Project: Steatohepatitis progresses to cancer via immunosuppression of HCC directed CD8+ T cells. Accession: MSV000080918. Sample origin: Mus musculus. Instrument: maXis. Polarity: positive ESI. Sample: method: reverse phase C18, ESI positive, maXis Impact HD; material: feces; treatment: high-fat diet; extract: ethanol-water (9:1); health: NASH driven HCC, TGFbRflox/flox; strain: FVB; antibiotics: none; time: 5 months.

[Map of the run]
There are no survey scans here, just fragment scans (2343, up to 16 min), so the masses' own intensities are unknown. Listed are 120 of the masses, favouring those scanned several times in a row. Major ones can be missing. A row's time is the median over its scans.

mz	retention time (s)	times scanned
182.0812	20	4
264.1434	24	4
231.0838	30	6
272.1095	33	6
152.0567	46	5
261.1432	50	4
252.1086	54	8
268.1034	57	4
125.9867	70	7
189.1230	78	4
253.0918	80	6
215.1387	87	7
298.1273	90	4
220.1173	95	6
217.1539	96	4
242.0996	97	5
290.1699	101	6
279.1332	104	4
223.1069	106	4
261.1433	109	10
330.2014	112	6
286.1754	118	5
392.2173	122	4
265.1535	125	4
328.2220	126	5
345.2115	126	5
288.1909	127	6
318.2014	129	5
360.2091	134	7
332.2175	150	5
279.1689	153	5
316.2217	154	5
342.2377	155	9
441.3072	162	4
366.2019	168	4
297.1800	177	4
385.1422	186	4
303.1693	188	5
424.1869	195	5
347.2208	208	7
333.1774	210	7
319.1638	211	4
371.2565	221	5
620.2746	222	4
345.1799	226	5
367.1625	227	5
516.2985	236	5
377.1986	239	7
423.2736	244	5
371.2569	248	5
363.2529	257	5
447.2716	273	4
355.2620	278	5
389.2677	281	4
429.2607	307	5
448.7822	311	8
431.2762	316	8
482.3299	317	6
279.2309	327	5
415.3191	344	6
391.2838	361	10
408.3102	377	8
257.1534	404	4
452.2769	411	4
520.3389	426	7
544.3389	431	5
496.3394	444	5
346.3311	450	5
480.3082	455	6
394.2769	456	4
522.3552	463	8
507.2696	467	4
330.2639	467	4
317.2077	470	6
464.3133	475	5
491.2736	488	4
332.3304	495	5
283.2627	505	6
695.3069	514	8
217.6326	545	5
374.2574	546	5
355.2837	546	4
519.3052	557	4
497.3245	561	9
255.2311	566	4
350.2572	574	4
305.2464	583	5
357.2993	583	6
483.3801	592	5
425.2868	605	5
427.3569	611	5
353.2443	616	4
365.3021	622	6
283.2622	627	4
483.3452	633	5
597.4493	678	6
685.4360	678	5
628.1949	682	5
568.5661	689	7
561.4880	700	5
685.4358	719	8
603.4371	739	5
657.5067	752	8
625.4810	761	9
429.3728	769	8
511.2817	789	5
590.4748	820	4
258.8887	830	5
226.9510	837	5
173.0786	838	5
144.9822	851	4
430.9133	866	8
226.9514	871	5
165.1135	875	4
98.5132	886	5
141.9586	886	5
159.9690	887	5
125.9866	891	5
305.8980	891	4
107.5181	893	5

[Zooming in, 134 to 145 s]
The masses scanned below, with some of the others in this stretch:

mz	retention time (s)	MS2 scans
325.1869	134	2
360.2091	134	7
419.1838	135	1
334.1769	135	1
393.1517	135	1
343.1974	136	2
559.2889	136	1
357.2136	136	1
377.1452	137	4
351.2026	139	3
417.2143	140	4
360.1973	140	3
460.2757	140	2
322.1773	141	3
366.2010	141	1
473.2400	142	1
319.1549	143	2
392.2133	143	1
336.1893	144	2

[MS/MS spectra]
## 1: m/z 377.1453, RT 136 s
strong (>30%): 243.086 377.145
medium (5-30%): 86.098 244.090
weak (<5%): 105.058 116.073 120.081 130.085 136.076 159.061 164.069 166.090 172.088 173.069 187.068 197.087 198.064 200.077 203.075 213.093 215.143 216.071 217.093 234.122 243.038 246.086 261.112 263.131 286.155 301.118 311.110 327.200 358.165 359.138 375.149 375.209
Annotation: Tentatively Riboflavin, Cc1cc2nc3c(=O)[nH]c(=O)nc-3n(CC(O)C(O)C(O)CO)c2cc1C (C17H20N4O6, [M+H]+). Confidence 0.61. Class: Pteridines and derivatives.
Peak formulas, by exact mass:
  m/z 377.145 C17H21N4O6+ precursor
  m/z 301.118 C16H17N2O4+ (loss of CH4N2O2)
  m/z 286.155 C16H20N3O2+ (loss of CHNO4)
  m/z 263.131 C16H15N4+
  m/z 246.086 C12H12N3O3+
  m/z 234.122 C12H16N3O2+
  m/z 217.093 C7H13N4O4+
  m/z 215.143 C15H19O+
  m/z 197.087 C4H13N4O5+
  m/z 172.088 C10H10N3+
  m/z 136.076 C8H10NO+
  m/z 120.081 C8H10N+
Candidates for C17H20N4O6 [M+H]+, with the chance of each:
  Riboflavin, Cc1cc2nc3c(=O)[nH]c(=O)nc-3n(CC(O)C(O)C(O)CO)c2cc1C, p=0.61
  Cc1cc2nc(-c3nnco3)c(=O)n(CC(O)C(O)C(O)CO)c2cc1C, p=0.10
  Cc1cc2nc3[nH]c(=O)n(CC(O)C(O)C(O)CO)c(=O)c3nc2cc1C, p=0.07
  Cc1cccc2c1nc1c(=O)n(C)c(=O)nc-1n2CC(O)C(O)C(O)CO, p=0.05
  something else, p=0.17

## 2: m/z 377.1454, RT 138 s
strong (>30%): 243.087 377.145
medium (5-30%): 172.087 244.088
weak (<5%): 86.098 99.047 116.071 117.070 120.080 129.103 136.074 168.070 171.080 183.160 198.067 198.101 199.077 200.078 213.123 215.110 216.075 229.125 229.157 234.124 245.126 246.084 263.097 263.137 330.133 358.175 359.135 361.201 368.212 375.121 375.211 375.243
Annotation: Likely Riboflavin, Cc1cc2nc3c(=O)[nH]c(=O)nc-3n(CC(O)C(O)C(O)CO)c2cc1C (C17H20N4O6, [M+H]+). Confidence 0.86. Class: Pteridines and derivatives.
Peak formulas, by exact mass:
  m/z 377.145 C17H21N4O6+ precursor
  m/z 216.075 C8H12N2O5+•
  m/z 172.087 C10H10N3+
  m/z 171.080 C12H11O+
  m/z 116.071 C5H10NO2+
Candidates for C17H20N4O6 [M+H]+, with the chance of each:
  Riboflavin, Cc1cc2nc3c(=O)[nH]c(=O)nc-3n(CC(O)C(O)C(O)CO)c2cc1C, p=0.86
  something else, p=0.14

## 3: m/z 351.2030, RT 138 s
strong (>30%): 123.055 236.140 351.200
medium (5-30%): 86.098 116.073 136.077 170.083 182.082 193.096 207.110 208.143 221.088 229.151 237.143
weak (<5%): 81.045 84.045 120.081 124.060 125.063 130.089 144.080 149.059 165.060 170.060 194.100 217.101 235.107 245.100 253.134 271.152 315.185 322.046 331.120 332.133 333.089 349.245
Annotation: Ion formula probably C17H27N4O4+. Confidence 0.54.
Peak formulas, by exact mass:
  m/z 351.200 C17H27N4O4+ precursor
  m/z 236.140 C12H18N3O2+
  m/z 207.110 C6H15N4O4+
  m/z 182.082 C9H12NO3+
  m/z 136.077 C8H10NO+
  m/z 123.055 C6H7N2O+

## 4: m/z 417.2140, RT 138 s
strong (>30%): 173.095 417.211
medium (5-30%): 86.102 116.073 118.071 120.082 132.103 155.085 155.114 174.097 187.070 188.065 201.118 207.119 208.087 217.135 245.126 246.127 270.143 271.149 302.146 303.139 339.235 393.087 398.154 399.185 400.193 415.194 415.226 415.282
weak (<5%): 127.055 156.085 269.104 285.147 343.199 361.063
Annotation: C21H29N4O5+; most likely C21H28N4O5 as [M+H]+. No structure assigned.

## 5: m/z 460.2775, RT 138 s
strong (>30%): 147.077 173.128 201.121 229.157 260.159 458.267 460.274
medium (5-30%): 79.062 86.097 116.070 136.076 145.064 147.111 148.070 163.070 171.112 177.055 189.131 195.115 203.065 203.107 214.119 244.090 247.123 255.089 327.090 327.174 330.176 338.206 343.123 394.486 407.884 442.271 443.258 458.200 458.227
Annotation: C20H38N5O7+; most likely C20H37N5O7 as [M+H]+. No structure assigned. A better scan would help confirm this. Confidence 0.86.
Peak formulas, by exact mass:
  m/z 460.274 C20H38N5O7+ precursor
  m/z 338.206 C17H28N3O4+
  m/z 330.176 C13H24N5O5+
  m/z 260.159 C11H22N3O4+
  m/z 247.123 C17H15N2+
  m/z 229.157 C14H19N3+•
  m/z 214.119 C9H16N3O3+
  m/z 203.107 C13H15O2+
  m/z 177.055 C10H9O3+
  m/z 173.128 C8H17N2O2+
  m/z 171.112 C8H15N2O2+
  m/z 147.077 C5H11N2O3+
  m/z 145.064 C10H9O+
  m/z 136.076 C8H10NO+
  m/z 116.070 C5H10NO2+
  m/z 86.097 C5H12N+

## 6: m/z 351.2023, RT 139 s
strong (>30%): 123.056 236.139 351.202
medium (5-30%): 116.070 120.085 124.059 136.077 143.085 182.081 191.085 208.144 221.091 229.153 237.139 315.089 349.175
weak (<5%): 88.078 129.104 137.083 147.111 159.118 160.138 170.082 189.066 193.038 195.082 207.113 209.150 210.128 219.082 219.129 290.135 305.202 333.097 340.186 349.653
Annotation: Ion formula probably C17H27N4O4+. Confidence 0.54.
Peak formulas, by exact mass:
  m/z 351.202 C17H27N4O4+ precursor
  m/z 236.139 C12H18N3O2+
  m/z 221.091 C11H13N2O3+
  m/z 208.144 C11H18N3O+
  m/z 207.113 C11H15N2O2+
  m/z 191.085 C15H11+
  m/z 182.081 C9H12NO3+
  m/z 143.085 C11H11+
  m/z 136.077 C8H10NO+
  m/z 123.056 C6H7N2O+
  m/z 116.070 C5H10NO2+

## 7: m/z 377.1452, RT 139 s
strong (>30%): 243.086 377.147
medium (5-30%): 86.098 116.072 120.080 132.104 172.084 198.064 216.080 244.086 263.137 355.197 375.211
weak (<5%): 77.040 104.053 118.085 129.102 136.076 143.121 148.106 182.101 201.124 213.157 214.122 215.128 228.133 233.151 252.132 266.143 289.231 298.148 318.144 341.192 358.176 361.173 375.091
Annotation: Likely Riboflavin, Cc1cc2nc3c(=O)[nH]c(=O)nc-3n(CC(O)C(O)C(O)CO)c2cc1C (C17H20N4O6, [M+H]+). Confidence 0.78.
Peak formulas, by exact mass:
  m/z 377.147 C17H21N4O6+ precursor
  m/z 318.144 C16H20N3O4+ (loss of CHNO2)
  m/z 244.086 C16H10N3+
  m/z 216.080 C16H10N+
  m/z 214.122 C14H16NO+
  m/z 201.124 C9H17N2O3+
  m/z 136.076 C8H10NO+
  m/z 129.102 C6H13N2O+
  m/z 120.080 C8H10N+
  m/z 118.085 C5H12NO2+
  m/z 116.072 C5H10NO2+
  m/z 77.040 C6H5+ phenyl
Candidates for C17H20N4O6 [M+H]+, with the chance of each:
  Riboflavin, Cc1cc2nc3c(=O)[nH]c(=O)nc-3n(CC(O)C(O)C(O)CO)c2cc1C, p=0.78
  Cc1cc2nc3[nH]c(=O)n(CC(O)C(O)C(O)CO)c(=O)c3nc2cc1C, p=0.09
  Cc1ccc2c(nc3c(=O)[nH]c(=O)nc-3n2CC(O)C(O)C(O)CO)c1C, p=0.04
  something else, p=0.09

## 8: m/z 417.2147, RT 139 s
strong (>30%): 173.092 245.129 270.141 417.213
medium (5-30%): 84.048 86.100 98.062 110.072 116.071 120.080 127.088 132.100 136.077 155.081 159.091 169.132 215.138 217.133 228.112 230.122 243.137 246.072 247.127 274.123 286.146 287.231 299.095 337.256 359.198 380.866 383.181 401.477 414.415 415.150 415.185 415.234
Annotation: Ion formula probably C21H29N4O5+. A better scan would help confirm this. Confidence 0.72.
Peak formulas, by exact mass:
  m/z 417.213 C21H29N4O5+ precursor
  m/z 359.198 C20H27N2O4+ (loss of CH2N2O)
  m/z 286.146 C20H18N2+•
  m/z 274.123 C19H16NO+
  m/z 245.129 C14H17N2O2+
  m/z 243.137 C16H19O2+
  m/z 228.112 C13H14N3O+
  m/z 217.133 C13H17N2O+
  m/z 215.138 C10H19N2O3+
  m/z 173.092 C7H13N2O3+
  m/z 169.132 C9H17N2O+
  m/z 159.091 C10H11N2+
  m/z 155.081 C7H11N2O2+
  m/z 120.080 C8H10N+
  m/z 116.071 C5H10NO2+
  m/z 110.072 C5H8N3+
Candidates for C21H28N4O5 [M+H]+, with the chance of each:
  NC(Cc1ccccc1)C(=O)N1CCCC1C(=O)NCC(=O)N1CCCC1C(=O)O, p=0.14
  O=C(O)CNC(=O)C1CCCN1C(=O)C(Cc1ccccc1)NC(=O)C1CCCN1, p=0.06
  something else, p=0.80

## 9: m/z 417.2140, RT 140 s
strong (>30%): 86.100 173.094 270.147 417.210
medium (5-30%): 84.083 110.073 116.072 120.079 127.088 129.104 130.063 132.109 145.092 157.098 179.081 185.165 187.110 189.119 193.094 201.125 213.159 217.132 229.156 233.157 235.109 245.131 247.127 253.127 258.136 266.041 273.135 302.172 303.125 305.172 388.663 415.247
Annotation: Ion formula probably C21H29N4O5+. A better scan would help confirm this. Confidence 0.73.
Peak formulas, by exact mass:
  m/z 417.210 C21H29N4O5+ precursor
  m/z 305.172 C16H23N3O3+•
  m/z 303.125 C18H15N4O+
  m/z 302.172 C13H24N3O5+
  m/z 273.135 C14H17N4O2+
  m/z 258.136 C15H18N2O2+•
  m/z 247.127 C10H19N2O5+
  m/z 245.131 C19H17+
  m/z 235.109 C12H15N2O3+
  m/z 229.156 C11H21N2O3+
  m/z 217.132 C13H17N2O+
  m/z 213.159 C11H21N2O2+
  m/z 201.125 C9H17N2O3+
  m/z 193.094 C5H13N4O4+
  m/z 187.110 C11H13N3+•
  m/z 185.165 C10H21N2O+
  m/z 179.081 C9H11N2O2+
  m/z 173.094 C10H11N3+•
  m/z 157.098 C7H13N2O2+
  m/z 127.088 C6H11N2O+
Candidates for C21H28N4O5 [M+H]+, with the chance of each:
  NC(Cc1ccccc1)C(=O)N1CCCC1C(=O)NCC(=O)N1CCCC1C(=O)O, p=0.14
  O=C(O)CNC(=O)C1CCCN1C(=O)C(Cc1ccccc1)NC(=O)C1CCCN1, p=0.06
  something else, p=0.80

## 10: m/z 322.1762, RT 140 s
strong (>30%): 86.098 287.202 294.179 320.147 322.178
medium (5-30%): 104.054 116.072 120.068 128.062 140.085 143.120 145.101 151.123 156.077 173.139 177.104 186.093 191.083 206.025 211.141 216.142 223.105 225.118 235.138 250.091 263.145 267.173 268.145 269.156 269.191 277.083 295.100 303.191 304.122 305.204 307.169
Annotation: Ion formula probably C16H24N3O4+. Much of the strong signal is not assigned to this ion.

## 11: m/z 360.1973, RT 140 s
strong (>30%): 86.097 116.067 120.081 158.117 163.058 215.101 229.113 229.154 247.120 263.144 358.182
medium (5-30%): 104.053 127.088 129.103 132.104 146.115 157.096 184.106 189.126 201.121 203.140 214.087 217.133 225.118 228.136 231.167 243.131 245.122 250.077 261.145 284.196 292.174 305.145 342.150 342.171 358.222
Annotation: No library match. No formula scored well. Fragments with one fitting formula: 120.081 C8H10N+, 86.097 C5H12N+.

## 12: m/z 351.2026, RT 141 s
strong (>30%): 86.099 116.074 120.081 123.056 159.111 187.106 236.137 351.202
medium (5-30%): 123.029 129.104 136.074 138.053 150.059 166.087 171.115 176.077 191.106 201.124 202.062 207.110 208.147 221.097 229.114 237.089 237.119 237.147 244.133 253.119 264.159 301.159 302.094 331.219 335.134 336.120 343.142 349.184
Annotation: Ion formula probably C17H27N4O4+. A better scan would help confirm this.

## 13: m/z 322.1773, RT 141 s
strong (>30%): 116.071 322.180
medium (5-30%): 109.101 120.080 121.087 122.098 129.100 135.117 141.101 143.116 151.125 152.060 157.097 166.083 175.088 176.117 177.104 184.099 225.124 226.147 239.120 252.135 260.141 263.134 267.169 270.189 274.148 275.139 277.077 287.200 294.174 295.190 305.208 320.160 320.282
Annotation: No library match. No formula scored well. Fragments with one fitting formula: 135.117 C10H15+, 120.080 C8H10N+, 116.071 C5H10NO2+, 109.101 C8H13+.

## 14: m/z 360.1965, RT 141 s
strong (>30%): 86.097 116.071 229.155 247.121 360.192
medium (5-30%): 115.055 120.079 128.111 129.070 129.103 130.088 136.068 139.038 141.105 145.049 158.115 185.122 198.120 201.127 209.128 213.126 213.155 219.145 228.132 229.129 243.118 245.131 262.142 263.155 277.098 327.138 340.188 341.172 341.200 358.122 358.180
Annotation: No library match. No formula scored well. Fragments with one fitting formula: 129.103 C6H13N2O+, 129.070 C10H9+, 116.071 C5H10NO2+, 86.097 C5H12N+.

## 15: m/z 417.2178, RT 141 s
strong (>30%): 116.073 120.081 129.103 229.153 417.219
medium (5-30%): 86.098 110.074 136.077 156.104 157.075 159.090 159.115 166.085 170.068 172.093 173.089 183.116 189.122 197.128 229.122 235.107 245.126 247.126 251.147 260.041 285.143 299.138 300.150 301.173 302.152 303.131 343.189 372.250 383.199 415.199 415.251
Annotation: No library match. No formula scored well. Fragments with one fitting formula: 136.077 C8H10NO+, 120.081 C8H10N+.

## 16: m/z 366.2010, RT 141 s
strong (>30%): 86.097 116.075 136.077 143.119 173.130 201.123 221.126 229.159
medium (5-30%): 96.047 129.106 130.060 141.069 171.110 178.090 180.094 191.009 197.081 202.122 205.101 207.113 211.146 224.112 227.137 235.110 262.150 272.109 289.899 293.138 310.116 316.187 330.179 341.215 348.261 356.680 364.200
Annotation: Composition C18H28N3O5+; not identified further. A better scan would help confirm this.

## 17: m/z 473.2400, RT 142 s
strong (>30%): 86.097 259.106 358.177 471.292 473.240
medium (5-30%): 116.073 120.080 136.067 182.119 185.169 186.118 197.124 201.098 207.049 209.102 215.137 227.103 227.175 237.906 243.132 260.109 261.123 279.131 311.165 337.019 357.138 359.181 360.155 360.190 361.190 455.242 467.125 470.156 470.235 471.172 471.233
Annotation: Ion formula probably C24H33N4O6+. This spectrum alone may not be enough to confirm it. Confidence 0.61.
Peak formulas, by exact mass:
  m/z 473.240 C24H33N4O6+ precursor
  m/z 361.190 C23H25N2O2+
  m/z 360.190 C19H26N3O4+
  m/z 360.155 C18H22N3O5+
  m/z 358.177 C19H24N3O4+
  m/z 357.138 C23H19NO3+•
  m/z 311.165 C20H23O3+
  m/z 279.131 C9H19N4O6+
  m/z 261.123 C14H17N2O3+
  m/z 259.106 C14H15N2O3+
  m/z 227.175 C12H23N2O2+
  m/z 227.103 C10H15N2O4+
  m/z 215.137 C10H19N2O3+
  m/z 201.098 C7H13N4O3+
  m/z 197.124 C5H17N4O4+
  m/z 182.119 C10H16NO2+
  m/z 120.080 C8H10N+
  m/z 86.097 C5H12N+
Candidates for C24H32N4O6 [M+H]+, with the chance of each:
  CC(C)C(NC(=O)C1CCCN1C(=O)C(Cc1ccccc1)NC(=O)C1CCC(=O)N1)C(=O)O (in silico), p=0.11
  something else, p=0.89

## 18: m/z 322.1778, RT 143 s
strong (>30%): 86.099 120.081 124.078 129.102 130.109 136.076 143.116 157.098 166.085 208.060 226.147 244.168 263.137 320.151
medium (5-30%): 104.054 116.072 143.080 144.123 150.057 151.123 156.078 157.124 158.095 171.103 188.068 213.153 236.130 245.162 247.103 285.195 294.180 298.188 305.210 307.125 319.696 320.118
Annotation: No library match. No formula scored well. Fragments with one fitting formula: 151.123 C9H15N2+, 144.123 C5H14N5+, 136.076 C8H10NO+, 120.081 C8H10N+.

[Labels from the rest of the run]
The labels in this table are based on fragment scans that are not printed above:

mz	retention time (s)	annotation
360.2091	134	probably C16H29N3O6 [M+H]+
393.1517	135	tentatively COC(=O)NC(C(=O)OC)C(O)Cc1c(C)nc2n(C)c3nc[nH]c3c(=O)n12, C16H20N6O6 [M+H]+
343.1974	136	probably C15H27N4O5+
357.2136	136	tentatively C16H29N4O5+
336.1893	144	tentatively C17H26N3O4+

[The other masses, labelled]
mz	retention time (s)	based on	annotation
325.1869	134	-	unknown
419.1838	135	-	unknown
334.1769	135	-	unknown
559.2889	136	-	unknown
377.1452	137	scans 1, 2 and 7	likely Riboflavin, C17H20N4O6 [M+H]+
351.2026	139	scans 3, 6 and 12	tentatively C17H27N4O4+
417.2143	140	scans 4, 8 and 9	probably C21H28N4O5 [M+H]+
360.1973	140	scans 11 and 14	unknown
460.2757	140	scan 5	probably C20H37N5O7 [M+H]+
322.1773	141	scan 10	tentatively C16H24N3O4+ (the spectrum may be mixed)
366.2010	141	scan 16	probably C18H28N3O5+
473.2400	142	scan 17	tentatively C24H33N4O6+
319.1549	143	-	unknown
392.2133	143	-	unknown